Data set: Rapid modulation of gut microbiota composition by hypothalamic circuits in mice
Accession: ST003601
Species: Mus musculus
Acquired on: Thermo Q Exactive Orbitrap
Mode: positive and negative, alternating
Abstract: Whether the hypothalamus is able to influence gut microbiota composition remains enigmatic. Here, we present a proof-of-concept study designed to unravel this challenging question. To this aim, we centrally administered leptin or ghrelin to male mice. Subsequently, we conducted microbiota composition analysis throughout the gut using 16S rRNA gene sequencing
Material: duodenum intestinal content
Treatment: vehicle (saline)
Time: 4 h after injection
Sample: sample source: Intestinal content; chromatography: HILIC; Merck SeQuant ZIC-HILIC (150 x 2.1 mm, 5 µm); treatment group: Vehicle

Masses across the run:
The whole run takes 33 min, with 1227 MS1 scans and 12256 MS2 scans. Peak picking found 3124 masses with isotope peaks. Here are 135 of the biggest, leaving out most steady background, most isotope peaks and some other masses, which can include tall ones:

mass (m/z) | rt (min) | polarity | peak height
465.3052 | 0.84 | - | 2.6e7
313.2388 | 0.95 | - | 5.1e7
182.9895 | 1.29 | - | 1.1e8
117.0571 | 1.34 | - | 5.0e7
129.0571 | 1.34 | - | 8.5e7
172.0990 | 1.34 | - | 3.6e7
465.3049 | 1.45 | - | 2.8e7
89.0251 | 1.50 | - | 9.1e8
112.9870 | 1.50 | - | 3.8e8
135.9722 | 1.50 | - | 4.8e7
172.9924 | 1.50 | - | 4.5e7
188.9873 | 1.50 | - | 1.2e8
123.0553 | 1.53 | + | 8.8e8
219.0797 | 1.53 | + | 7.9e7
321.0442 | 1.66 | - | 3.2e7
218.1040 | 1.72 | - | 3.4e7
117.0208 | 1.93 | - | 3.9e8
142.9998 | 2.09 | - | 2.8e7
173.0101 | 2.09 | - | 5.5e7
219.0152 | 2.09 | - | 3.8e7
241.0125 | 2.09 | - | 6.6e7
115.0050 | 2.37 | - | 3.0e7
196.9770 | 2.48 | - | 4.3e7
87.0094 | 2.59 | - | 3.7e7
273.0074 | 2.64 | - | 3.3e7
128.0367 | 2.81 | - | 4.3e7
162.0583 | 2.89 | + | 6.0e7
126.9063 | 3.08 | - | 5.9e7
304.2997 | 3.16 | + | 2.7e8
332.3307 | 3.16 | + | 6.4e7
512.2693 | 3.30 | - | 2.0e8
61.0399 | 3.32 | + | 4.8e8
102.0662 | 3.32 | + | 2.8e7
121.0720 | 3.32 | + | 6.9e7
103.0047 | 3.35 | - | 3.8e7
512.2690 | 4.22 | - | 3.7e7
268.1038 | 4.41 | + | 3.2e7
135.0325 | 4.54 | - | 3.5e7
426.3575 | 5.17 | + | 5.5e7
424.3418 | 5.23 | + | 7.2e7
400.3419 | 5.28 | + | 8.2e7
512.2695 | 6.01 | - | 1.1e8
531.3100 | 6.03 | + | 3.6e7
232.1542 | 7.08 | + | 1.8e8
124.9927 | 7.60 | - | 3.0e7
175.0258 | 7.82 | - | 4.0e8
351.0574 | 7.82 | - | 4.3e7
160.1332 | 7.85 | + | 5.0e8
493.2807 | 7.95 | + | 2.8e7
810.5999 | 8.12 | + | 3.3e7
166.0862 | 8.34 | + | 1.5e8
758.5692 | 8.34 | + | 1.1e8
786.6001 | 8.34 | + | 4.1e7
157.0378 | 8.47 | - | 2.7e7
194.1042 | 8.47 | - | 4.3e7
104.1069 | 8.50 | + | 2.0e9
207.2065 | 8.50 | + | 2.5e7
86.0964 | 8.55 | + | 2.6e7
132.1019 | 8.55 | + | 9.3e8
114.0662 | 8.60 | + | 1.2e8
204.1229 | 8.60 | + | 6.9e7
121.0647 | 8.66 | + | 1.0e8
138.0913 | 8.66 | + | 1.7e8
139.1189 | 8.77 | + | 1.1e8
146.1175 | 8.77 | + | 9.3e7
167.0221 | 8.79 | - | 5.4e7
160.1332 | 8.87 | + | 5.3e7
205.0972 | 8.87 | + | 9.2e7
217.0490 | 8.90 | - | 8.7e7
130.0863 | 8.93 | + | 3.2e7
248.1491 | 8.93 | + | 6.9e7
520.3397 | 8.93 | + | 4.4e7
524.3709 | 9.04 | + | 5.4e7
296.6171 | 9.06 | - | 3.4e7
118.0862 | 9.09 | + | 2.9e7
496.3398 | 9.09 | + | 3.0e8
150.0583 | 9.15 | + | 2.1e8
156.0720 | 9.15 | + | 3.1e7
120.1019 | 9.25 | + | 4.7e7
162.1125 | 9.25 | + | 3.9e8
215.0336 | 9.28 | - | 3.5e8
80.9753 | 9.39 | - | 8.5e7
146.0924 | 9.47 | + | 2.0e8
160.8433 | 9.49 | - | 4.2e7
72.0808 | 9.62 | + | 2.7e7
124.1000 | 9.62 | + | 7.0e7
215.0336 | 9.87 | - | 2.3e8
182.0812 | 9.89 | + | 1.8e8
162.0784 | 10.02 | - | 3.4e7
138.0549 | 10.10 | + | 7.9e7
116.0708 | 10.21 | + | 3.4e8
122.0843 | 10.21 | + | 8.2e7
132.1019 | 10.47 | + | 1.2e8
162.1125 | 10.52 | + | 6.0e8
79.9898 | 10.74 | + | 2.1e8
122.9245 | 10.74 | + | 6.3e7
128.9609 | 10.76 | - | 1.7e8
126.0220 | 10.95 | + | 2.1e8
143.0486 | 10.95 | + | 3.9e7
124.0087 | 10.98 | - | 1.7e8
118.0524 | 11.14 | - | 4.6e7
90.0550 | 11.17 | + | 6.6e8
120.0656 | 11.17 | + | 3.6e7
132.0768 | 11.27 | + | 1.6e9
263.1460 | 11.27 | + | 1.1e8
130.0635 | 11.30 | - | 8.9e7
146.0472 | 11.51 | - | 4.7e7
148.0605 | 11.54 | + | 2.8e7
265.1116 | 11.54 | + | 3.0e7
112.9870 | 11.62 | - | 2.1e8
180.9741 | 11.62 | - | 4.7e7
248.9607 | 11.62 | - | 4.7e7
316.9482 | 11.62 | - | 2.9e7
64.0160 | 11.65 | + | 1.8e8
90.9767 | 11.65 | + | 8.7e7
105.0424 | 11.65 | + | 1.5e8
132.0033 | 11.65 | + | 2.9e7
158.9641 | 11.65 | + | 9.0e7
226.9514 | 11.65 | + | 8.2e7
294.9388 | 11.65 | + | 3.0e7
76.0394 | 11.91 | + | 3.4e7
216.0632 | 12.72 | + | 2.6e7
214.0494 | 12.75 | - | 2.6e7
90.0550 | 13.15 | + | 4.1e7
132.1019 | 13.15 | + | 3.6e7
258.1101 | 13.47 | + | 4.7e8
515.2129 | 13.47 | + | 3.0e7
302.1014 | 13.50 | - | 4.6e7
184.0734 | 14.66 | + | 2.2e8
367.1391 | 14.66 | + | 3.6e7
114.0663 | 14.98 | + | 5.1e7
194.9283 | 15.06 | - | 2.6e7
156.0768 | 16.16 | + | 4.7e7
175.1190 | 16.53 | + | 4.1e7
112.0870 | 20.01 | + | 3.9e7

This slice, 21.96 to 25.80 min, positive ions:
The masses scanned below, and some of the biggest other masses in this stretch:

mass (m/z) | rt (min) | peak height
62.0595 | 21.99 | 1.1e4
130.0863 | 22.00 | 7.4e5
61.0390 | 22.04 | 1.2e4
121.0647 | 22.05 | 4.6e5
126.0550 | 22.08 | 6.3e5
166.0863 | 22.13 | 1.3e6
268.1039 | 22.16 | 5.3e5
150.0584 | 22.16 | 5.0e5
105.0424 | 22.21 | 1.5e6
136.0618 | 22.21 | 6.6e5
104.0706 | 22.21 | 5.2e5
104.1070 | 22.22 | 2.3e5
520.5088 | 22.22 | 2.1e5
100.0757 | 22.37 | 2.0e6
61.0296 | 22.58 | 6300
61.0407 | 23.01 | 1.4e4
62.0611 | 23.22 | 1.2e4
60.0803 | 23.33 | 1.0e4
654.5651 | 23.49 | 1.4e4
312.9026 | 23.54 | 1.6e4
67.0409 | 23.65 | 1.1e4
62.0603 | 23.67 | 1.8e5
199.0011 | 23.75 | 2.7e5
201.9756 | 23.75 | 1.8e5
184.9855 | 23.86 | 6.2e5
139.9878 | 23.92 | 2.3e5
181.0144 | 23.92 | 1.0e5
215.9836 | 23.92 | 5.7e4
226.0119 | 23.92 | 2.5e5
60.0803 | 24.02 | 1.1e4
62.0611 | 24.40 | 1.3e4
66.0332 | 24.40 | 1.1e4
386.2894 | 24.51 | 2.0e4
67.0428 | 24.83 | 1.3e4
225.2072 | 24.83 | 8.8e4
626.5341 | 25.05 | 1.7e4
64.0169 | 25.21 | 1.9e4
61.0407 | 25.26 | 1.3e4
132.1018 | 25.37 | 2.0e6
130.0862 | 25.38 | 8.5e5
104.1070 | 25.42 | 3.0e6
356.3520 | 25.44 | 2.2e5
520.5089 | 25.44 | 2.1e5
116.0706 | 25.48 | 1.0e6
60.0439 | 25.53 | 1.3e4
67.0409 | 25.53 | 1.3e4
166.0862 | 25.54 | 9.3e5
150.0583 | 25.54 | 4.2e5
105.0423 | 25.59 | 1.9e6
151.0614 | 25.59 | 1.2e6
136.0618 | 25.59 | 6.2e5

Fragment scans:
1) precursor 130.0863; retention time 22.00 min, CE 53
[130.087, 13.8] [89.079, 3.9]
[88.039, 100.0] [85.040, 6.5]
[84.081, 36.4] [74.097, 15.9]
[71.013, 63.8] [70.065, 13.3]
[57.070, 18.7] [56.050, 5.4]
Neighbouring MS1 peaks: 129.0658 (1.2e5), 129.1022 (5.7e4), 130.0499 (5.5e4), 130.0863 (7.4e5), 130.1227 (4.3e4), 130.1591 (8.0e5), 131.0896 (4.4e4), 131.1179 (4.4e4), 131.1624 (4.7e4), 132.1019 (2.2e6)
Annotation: Ion C6H12NO2+, likely [M+H]+ of C6H11NO2; structure open. Confidence 0.97.
Assigned peaks: m/z 56.050 C3H6N+; m/z 57.070 C4H9+; m/z 70.065 C4H8N+; m/z 71.013 C3H3O2+; m/z 74.097 C4H12N+; m/z 84.081 C5H10N+; m/z 88.039 C3H6NO2+; m/z 130.087 precursor
Possible structures for C6H11NO2 [M+H]+ (probability): Pipecolic acid, O=C(O)C1CCCCN1 0.33; 2-iminohexanoic acid, CCCCC(=N)C(=O)O 0.04; not listed 0.63

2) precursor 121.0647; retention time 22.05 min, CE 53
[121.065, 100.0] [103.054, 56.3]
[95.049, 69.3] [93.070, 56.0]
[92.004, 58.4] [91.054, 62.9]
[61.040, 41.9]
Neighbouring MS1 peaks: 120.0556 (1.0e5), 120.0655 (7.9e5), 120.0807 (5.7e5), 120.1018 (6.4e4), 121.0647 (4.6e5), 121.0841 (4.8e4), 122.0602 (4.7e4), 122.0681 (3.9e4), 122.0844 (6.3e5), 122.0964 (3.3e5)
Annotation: The ion is C8H9O+. Confidence 1.00.
Assigned peaks: m/z 91.054 C7H7+; m/z 93.070 C7H9+; m/z 95.049 C6H7O+; m/z 103.054 C8H7+; m/z 121.065 precursor

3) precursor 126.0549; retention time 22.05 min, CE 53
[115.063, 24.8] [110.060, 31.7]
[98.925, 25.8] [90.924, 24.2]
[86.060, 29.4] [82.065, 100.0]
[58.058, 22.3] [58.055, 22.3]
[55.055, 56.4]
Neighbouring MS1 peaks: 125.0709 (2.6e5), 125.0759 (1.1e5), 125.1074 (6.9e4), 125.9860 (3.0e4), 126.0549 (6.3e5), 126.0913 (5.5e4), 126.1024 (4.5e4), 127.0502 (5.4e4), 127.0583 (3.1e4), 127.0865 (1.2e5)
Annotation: The ion is C6H8NO2+. Confidence 0.99.
Assigned peaks: m/z 55.055 C4H7+; m/z 82.065 C5H8N+

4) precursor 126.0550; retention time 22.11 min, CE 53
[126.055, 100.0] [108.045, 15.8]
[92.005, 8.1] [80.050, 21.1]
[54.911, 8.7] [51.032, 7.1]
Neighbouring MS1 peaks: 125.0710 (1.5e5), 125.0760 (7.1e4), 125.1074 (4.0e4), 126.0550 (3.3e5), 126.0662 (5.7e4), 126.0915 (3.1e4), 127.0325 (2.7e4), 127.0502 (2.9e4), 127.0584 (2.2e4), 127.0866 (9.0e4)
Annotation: The ion is C6H8NO2+. Confidence 0.99.
Assigned peaks: m/z 80.050 C5H6N+; m/z 108.045 C6H6NO+; m/z 126.055 precursor
Possible structures for C6H7NO2 [M+H]+ (probability): 6-(hydroxymethyl)pyridin-3-ol, OCc1ccc(O)cn1 0.12; not listed 0.88

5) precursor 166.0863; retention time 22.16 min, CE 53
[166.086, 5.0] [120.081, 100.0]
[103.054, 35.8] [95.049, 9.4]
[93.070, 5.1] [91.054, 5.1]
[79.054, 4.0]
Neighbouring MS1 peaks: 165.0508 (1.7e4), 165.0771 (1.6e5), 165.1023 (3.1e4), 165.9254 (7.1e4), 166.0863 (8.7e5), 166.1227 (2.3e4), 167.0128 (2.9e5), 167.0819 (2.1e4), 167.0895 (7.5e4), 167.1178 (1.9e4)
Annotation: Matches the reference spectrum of Phenylalanine. Formula C9H11NO2, ion [M+H]+, structure NC(Cc1ccccc1)C(=O)O.
Assigned peaks: m/z 79.054 C6H7+; m/z 91.054 C7H7+ benzyl/tropylium; m/z 93.070 C7H9+; m/z 95.049 C6H7O+; m/z 103.054 C8H7+; m/z 120.081 C8H10N+ phenylalanine immonium; m/z 166.086 precursor

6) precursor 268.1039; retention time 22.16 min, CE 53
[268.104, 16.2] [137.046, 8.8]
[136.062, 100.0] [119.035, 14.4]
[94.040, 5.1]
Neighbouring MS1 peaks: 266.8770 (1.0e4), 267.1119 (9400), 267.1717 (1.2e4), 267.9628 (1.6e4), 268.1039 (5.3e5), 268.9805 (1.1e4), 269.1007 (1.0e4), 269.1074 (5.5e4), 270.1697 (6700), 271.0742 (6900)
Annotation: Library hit: Adenosine; C10H13N5O4; [M+H]+; Nc1ncnc2c1ncn2C1OC(CO)C(O)C1O.
Assigned peaks: m/z 94.040 C4H4N3+; m/z 119.035 C5H3N4+; m/z 136.062 C5H6N5+ protonated adenine; m/z 137.046 C5H5N4O+; m/z 268.104 precursor

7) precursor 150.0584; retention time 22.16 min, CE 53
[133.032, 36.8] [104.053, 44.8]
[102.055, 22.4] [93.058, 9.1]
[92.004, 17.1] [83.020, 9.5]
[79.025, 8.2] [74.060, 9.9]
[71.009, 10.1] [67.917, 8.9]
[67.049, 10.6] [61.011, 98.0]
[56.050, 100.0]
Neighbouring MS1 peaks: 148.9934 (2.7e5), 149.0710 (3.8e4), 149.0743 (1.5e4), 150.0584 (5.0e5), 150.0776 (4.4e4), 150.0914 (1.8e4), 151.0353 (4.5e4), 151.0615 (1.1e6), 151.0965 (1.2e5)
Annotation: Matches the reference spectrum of Methionine. Formula C5H11NO2S, ion [M+H]+, structure C(CC(N)C(=O)O)SC.
Assigned peaks: m/z 56.050 C3H6N+; m/z 61.011 C2H5S+; m/z 102.055 C4H8NO2+; m/z 104.053 C4H10NS+; m/z 133.032 C5H9O2S+

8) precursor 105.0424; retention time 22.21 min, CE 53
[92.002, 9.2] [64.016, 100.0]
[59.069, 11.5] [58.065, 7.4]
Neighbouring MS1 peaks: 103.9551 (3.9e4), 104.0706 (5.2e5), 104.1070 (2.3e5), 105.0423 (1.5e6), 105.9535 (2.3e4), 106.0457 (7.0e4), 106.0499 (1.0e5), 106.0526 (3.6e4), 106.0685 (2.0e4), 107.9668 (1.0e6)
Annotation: The ion is C4H6N2Na+. Another ion of the same compound would help confirm this. Confidence 0.98.
Assigned peaks: m/z 64.016 C2H3NNa+

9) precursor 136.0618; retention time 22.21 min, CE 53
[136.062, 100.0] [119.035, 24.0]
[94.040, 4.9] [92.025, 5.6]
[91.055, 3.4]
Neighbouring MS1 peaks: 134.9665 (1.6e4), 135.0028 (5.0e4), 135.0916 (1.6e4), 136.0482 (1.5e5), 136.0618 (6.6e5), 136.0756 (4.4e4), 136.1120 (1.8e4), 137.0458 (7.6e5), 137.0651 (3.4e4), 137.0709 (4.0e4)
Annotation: The ion is C5H6N5+. Confidence 1.00.
Assigned peaks: m/z 92.025 C4H2N3+; m/z 94.040 C4H4N3+; m/z 119.035 C5H3N4+; m/z 136.062 precursor

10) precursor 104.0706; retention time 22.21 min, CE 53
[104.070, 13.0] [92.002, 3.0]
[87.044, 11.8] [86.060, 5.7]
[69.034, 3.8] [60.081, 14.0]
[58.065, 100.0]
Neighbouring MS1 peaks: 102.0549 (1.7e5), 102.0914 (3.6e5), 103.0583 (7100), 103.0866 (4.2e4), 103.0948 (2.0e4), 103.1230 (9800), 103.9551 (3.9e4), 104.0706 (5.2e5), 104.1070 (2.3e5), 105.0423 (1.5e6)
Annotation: Ion C4H10NO2+, likely [M+H]+ of C4H9NO2; structure open. Confidence 0.87.
Assigned peaks: m/z 58.065 C3H8N+; m/z 60.081 C3H10N+; m/z 86.060 C4H8NO+; m/z 87.044 C4H7O2+; m/z 104.070 precursor

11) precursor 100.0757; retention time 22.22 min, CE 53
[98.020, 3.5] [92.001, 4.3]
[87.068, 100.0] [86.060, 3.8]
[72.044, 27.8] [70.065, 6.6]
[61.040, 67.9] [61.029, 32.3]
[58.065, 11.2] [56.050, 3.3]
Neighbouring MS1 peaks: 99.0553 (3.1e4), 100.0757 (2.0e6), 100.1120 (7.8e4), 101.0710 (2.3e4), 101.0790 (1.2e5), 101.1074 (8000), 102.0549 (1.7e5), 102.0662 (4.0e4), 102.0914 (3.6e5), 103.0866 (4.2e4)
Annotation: The ion is C5H10NO+. Confidence 0.90.
Assigned peaks: m/z 58.065 C3H8N+; m/z 70.065 C4H8N+; m/z 72.044 C3H6NO+

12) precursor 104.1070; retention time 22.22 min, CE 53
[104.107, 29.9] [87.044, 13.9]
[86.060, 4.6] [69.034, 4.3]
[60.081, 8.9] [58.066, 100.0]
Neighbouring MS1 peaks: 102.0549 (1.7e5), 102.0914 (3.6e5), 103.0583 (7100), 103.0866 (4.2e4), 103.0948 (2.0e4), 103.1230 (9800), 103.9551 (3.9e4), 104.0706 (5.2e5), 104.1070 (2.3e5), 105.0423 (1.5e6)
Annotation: The ion is C5H14NO+. Confidence 1.00.
Assigned peaks: m/z 58.066 C3H8N+; m/z 60.081 C3H10N+; m/z 104.107 precursor

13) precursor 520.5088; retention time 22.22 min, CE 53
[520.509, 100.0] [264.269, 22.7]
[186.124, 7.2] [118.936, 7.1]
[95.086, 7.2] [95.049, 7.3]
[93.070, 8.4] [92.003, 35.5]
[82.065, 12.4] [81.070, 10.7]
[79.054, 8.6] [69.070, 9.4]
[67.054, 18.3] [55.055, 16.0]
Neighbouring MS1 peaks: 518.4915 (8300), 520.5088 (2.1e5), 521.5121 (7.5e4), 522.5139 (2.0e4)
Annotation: Lipid: Cer 18:1;O2/16:0 (C34H67NO3, [M+H-H2O]+).
Assigned peaks: m/z 55.055 C4H7+; m/z 67.054 C5H7+; m/z 69.070 C5H9+; m/z 79.054 C6H7+; m/z 81.070 C6H9+; m/z 82.065 C5H8N+; m/z 93.070 C7H9+; m/z 95.049 C6H7O+; m/z 95.086 C7H11+; m/z 264.269 C18H34N+; m/z 520.509 precursor

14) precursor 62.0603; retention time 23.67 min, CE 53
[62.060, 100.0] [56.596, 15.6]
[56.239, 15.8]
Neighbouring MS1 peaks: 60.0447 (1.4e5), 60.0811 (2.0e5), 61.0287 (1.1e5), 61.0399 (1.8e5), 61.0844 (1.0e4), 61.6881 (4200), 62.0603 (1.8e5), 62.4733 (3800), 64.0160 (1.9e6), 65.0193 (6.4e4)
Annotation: The ion is C2H8NO+. May be an in-source fragment.

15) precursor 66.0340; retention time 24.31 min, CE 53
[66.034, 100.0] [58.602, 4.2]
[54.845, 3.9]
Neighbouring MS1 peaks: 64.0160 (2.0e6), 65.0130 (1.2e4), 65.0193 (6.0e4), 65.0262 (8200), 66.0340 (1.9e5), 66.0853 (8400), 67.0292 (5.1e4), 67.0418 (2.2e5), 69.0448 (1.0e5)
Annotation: Tentative composition C4H4N+. Another ion of the same compound would help confirm this.

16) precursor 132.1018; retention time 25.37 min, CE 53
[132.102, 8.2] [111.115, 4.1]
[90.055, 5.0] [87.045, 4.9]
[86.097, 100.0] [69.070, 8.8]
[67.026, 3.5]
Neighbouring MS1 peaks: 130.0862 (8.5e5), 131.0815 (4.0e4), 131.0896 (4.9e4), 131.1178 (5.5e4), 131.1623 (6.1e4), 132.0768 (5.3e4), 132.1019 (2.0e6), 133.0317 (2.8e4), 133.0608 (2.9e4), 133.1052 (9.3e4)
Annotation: Ion C6H14NO2+, likely [M+H]+ of C6H13NO2; structure open. Confidence 0.98. Likely class: Carboxylic acids and derivatives.
Assigned peaks: m/z 69.070 C5H9+; m/z 86.097 C5H12N+; m/z 87.045 C4H7O2+; m/z 90.055 C3H8NO2+; m/z 132.102 precursor
Possible structures for C6H13NO2 [M+H]+ (probability): 2-(propylamino)propanoic acid, CCCNC(C)C(=O)O 0.10; Leucine, CC(C)CC(N)C(=O)O 0.09; not listed 0.81

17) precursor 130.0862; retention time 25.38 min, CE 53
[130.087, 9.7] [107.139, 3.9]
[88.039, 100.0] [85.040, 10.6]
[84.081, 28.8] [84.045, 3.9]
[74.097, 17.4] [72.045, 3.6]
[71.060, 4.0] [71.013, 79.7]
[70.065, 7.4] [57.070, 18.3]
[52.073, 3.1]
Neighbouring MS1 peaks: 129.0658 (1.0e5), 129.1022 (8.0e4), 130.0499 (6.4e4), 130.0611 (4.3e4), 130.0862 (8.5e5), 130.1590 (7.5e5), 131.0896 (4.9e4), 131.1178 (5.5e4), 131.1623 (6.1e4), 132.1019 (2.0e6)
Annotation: Ion C6H12NO2+, likely [M+H]+ of C6H11NO2; structure open. Confidence 0.94.
Assigned peaks: m/z 57.070 C4H9+; m/z 70.065 C4H8N+; m/z 71.013 C3H3O2+; m/z 74.097 C4H12N+; m/z 84.081 C5H10N+; m/z 88.039 C3H6NO2+; m/z 130.087 precursor
Possible structures for C6H11NO2 [M+H]+ (probability): CC(C)NC(=O)C=CO (in silico) 0.09; 3-propoxyprop-2-enamide, CCCOC=CC(N)=O 0.03; 3-hydroxy-N-propylprop-2-enamide, CCCNC(=O)C=CO 0.03; not listed 0.85

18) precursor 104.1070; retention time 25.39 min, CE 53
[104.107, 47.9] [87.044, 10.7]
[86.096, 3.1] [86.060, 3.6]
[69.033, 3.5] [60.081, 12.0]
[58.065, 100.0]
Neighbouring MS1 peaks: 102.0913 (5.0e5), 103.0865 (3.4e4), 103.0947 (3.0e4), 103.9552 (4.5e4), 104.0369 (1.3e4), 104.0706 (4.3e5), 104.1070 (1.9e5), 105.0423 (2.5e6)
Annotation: The ion is C5H14NO+. Confidence 1.00.
Assigned peaks: m/z 58.065 C3H8N+; m/z 60.081 C3H10N+; m/z 104.107 precursor

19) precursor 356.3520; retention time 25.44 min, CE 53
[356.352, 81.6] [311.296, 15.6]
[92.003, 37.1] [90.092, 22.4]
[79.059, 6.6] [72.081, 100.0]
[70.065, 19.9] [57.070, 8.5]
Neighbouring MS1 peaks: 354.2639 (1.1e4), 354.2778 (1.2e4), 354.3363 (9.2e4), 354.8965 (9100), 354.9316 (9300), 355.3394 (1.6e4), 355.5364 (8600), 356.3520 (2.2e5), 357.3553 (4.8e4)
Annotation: Ion C22H46NO2+, likely [M+H]+ of C22H45NO2; structure open. Confidence 0.98.
Assigned peaks: m/z 57.070 C4H9+; m/z 70.065 C4H8N+; m/z 72.081 C4H10N+; m/z 90.092 C4H12NO+; m/z 356.352 precursor
Possible structures for C22H45NO2 [M+H]+ (probability): 2-(dimethylamino)ethyl octadecanoate, CCCCCCCCCCCCCCCCCC(=O)OCCN(C)C 0.28; 1-(dimethylamino)ethyl octadecanoate, CCCCCCCCCCCCCCCCCC(=O)OC(C)N(C)C 0.04; not listed 0.68

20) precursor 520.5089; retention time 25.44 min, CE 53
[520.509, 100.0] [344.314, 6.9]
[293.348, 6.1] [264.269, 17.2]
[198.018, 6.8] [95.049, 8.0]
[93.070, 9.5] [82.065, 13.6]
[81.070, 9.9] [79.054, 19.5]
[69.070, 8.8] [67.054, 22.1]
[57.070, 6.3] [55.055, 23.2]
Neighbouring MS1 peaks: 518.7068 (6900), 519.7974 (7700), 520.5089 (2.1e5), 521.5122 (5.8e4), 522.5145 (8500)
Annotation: The fragments point to ceramide: Cer 18:1;O2/16:0, C34H67NO3, [M+H-H2O]+. Double-bond positions are not determined.
Assigned peaks: m/z 55.055 C4H7+; m/z 57.070 C4H9+; m/z 67.054 C5H7+; m/z 69.070 C5H9+; m/z 79.054 C6H7+; m/z 81.070 C6H9+; m/z 82.065 C5H8N+; m/z 93.070 C7H9+; m/z 95.049 C6H7O+; m/z 264.269 C18H34N+; m/z 520.509 precursor

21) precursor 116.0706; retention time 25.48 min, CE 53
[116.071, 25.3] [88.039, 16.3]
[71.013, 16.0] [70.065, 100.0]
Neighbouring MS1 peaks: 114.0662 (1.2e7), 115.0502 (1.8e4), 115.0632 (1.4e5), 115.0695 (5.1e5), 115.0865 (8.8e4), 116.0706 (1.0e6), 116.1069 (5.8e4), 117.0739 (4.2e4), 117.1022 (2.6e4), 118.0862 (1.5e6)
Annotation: Ion C5H10NO2+, likely [M+H]+ of C5H9NO2; structure open. Confidence 0.88.
Assigned peaks: m/z 70.065 C4H8N+; m/z 71.013 C3H3O2+; m/z 88.039 C3H6NO2+; m/z 116.071 precursor
Possible structures for C5H9NO2 [M+H]+ (probability): Proline, O=C(O)C1CCCN1 0.41; not listed 0.59

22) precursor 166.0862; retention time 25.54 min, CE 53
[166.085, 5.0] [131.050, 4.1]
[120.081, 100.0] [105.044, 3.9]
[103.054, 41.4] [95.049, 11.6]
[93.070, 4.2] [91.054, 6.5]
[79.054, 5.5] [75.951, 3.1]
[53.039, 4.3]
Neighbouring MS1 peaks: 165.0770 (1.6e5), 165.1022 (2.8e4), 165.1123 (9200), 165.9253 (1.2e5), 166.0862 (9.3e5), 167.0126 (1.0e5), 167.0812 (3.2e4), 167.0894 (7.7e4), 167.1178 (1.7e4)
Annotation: Level 2: Phenylalanine | C9H11NO2 | [M+H]+ | NC(Cc1ccccc1)C(=O)O.
Assigned peaks: m/z 53.039 C4H5+; m/z 79.054 C6H7+; m/z 91.054 C7H7+ benzyl/tropylium; m/z 93.070 C7H9+; m/z 95.049 C6H7O+; m/z 103.054 C8H7+; m/z 120.081 C8H10N+ phenylalanine immonium; m/z 166.085 precursor

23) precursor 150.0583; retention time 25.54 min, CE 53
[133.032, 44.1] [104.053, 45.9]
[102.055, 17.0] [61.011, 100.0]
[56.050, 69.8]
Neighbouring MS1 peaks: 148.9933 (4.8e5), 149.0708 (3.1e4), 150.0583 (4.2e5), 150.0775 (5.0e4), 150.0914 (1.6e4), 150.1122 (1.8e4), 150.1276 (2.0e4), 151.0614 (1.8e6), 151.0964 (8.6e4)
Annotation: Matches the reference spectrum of Methionine. Formula C5H11NO2S, ion [M+H]+, structure CSCCC(N)C(=O)O.
Assigned peaks: m/z 56.050 C3H6N+; m/z 61.011 C2H5S+; m/z 102.055 C4H8NO2+; m/z 104.053 C4H10NS+; m/z 133.032 C5H9O2S+

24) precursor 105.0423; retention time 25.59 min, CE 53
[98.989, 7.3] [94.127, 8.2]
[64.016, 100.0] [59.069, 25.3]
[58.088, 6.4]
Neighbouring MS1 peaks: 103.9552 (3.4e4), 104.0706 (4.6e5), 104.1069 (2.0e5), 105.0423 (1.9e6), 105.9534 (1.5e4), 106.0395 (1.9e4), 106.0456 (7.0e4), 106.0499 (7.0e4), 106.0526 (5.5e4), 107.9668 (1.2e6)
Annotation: The ion is C4H6N2Na+. Another ion of the same compound would help confirm this. Confidence 0.98.
Assigned peaks: m/z 64.016 C2H3NNa+

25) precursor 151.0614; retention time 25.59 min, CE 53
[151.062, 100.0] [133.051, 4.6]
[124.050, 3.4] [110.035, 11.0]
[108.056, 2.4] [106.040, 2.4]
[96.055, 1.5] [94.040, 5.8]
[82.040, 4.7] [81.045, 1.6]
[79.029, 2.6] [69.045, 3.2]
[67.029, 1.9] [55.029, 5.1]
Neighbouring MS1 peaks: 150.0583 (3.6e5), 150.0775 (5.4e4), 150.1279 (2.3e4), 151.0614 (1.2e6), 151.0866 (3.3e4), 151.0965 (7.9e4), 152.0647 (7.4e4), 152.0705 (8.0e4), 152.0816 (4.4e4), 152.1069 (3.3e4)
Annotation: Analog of Hypoxanthine (O=c1[nH]cnc2[nH]cnc12); mass difference +14.0157, +CH2. Formula C6H6N4O, [M+H]+. The link is tentative.
Assigned peaks: m/z 55.029 C2H3N2+; m/z 67.029 C3H3N2+; m/z 69.045 C3H5N2+; m/z 79.029 C4H3N2+; m/z 81.045 C4H5N2+; m/z 82.040 C3H4N3+; m/z 94.040 C4H4N3+; m/z 96.055 C4H6N3+; m/z 106.040 C5H4N3+; m/z 108.056 C5H6N3+; m/z 110.035 C4H4N3O+; m/z 124.050 C5H6N3O+; m/z 133.051 C6H5N4+; m/z 151.062 precursor

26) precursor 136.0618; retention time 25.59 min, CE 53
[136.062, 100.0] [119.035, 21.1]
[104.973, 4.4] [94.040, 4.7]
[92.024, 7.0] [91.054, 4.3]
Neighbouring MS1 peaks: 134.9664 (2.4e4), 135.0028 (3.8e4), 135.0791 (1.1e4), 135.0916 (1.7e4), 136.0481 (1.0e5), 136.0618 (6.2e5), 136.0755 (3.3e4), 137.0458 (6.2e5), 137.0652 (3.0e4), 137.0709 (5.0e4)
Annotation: The ion is C5H6N5+. Confidence 1.00.
Assigned peaks: m/z 92.024 C4H2N3+; m/z 94.040 C4H4N3+; m/z 119.035 C5H3N4+; m/z 136.062 precursor

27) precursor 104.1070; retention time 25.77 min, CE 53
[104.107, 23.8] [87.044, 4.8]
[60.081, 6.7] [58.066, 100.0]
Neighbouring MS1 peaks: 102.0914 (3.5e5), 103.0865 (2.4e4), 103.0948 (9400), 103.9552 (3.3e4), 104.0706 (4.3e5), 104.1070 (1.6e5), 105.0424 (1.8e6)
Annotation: The ion is C5H14NO+. Confidence 1.00.
Assigned peaks: m/z 58.066 C3H8N+; m/z 60.081 C3H10N+; m/z 104.107 precursor

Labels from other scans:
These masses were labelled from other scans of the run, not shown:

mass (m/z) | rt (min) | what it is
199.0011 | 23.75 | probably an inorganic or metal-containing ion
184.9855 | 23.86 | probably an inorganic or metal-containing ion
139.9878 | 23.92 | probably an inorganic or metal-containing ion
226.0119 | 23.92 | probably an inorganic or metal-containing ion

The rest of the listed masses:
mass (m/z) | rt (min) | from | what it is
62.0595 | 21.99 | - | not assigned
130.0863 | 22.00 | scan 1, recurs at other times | probably C6H11NO2 [M+H]+ (perhaps background, or a peak's tail)
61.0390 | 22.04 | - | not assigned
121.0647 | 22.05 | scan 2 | C8H9O+
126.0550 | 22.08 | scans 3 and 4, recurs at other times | C6H8NO2+ (perhaps background, or a peak's tail)
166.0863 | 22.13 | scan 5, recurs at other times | putatively Phenylalanine, C9H11NO2 [M+H]+ (perhaps background, or a peak's tail)
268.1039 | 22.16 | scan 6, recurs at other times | putatively Adenosine, C10H13N5O4 [M+H]+ (perhaps background, or a peak's tail)
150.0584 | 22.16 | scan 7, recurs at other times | putatively Methionine, C5H11NO2S [M+H]+ (perhaps background, or a peak's tail)
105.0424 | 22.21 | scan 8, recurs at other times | probably C4H6N2Na+ (perhaps background, or a peak's tail)
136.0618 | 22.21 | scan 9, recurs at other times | C5H6N5+ (perhaps background, or a peak's tail)
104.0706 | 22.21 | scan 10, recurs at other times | probably C4H9NO2 [M+H]+ (perhaps background, or a peak's tail)
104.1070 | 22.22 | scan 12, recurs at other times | C5H14NO+ (perhaps background, or a peak's tail)
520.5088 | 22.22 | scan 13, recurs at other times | Cer 18:1;O2/16:0, C34H67NO3 [M+H-H2O]+ (perhaps background, or a peak's tail)
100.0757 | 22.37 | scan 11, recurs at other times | C5H10NO+ (perhaps background, or a peak's tail)
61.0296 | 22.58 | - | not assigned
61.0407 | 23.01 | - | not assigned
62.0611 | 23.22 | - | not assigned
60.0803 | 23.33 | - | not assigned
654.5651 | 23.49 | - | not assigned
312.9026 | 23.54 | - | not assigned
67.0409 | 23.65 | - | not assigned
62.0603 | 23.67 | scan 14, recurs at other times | probably C2H8NO+ (perhaps background, or a peak's tail)
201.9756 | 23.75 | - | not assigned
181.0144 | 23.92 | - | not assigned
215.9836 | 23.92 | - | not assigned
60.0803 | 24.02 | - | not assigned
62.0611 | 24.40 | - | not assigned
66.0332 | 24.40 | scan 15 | tentatively C4H4N+
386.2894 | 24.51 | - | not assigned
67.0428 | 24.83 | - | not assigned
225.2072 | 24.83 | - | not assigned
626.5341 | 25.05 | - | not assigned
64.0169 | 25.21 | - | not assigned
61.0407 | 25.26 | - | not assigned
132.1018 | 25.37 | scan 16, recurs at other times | probably C6H13NO2 [M+H]+ (perhaps background, or a peak's tail)
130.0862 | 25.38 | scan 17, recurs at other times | probably C6H11NO2 [M+H]+ (perhaps background, or a peak's tail)
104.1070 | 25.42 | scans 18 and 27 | C5H14NO+
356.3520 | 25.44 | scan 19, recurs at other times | probably C22H45NO2 [M+H]+ (perhaps background, or a peak's tail)
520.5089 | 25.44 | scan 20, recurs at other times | Cer 18:1;O2/16:0, C34H67NO3 [M+H-H2O]+ (perhaps background, or a peak's tail)
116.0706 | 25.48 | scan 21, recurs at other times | probably C5H9NO2 [M+H]+ (perhaps background, or a peak's tail)
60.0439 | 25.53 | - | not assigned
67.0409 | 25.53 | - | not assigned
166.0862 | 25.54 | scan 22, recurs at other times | putatively Phenylalanine, C9H11NO2 [M+H]+ (perhaps background, or a peak's tail)
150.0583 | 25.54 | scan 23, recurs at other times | putatively Methionine, C5H11NO2S [M+H]+ (perhaps background, or a peak's tail)
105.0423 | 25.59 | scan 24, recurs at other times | probably C4H6N2Na+ (perhaps background, or a peak's tail)
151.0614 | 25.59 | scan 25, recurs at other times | probably C6H6N4O [M+H]+ (perhaps background, or a peak's tail)
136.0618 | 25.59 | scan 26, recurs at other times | C5H6N5+ (perhaps background, or a peak's tail)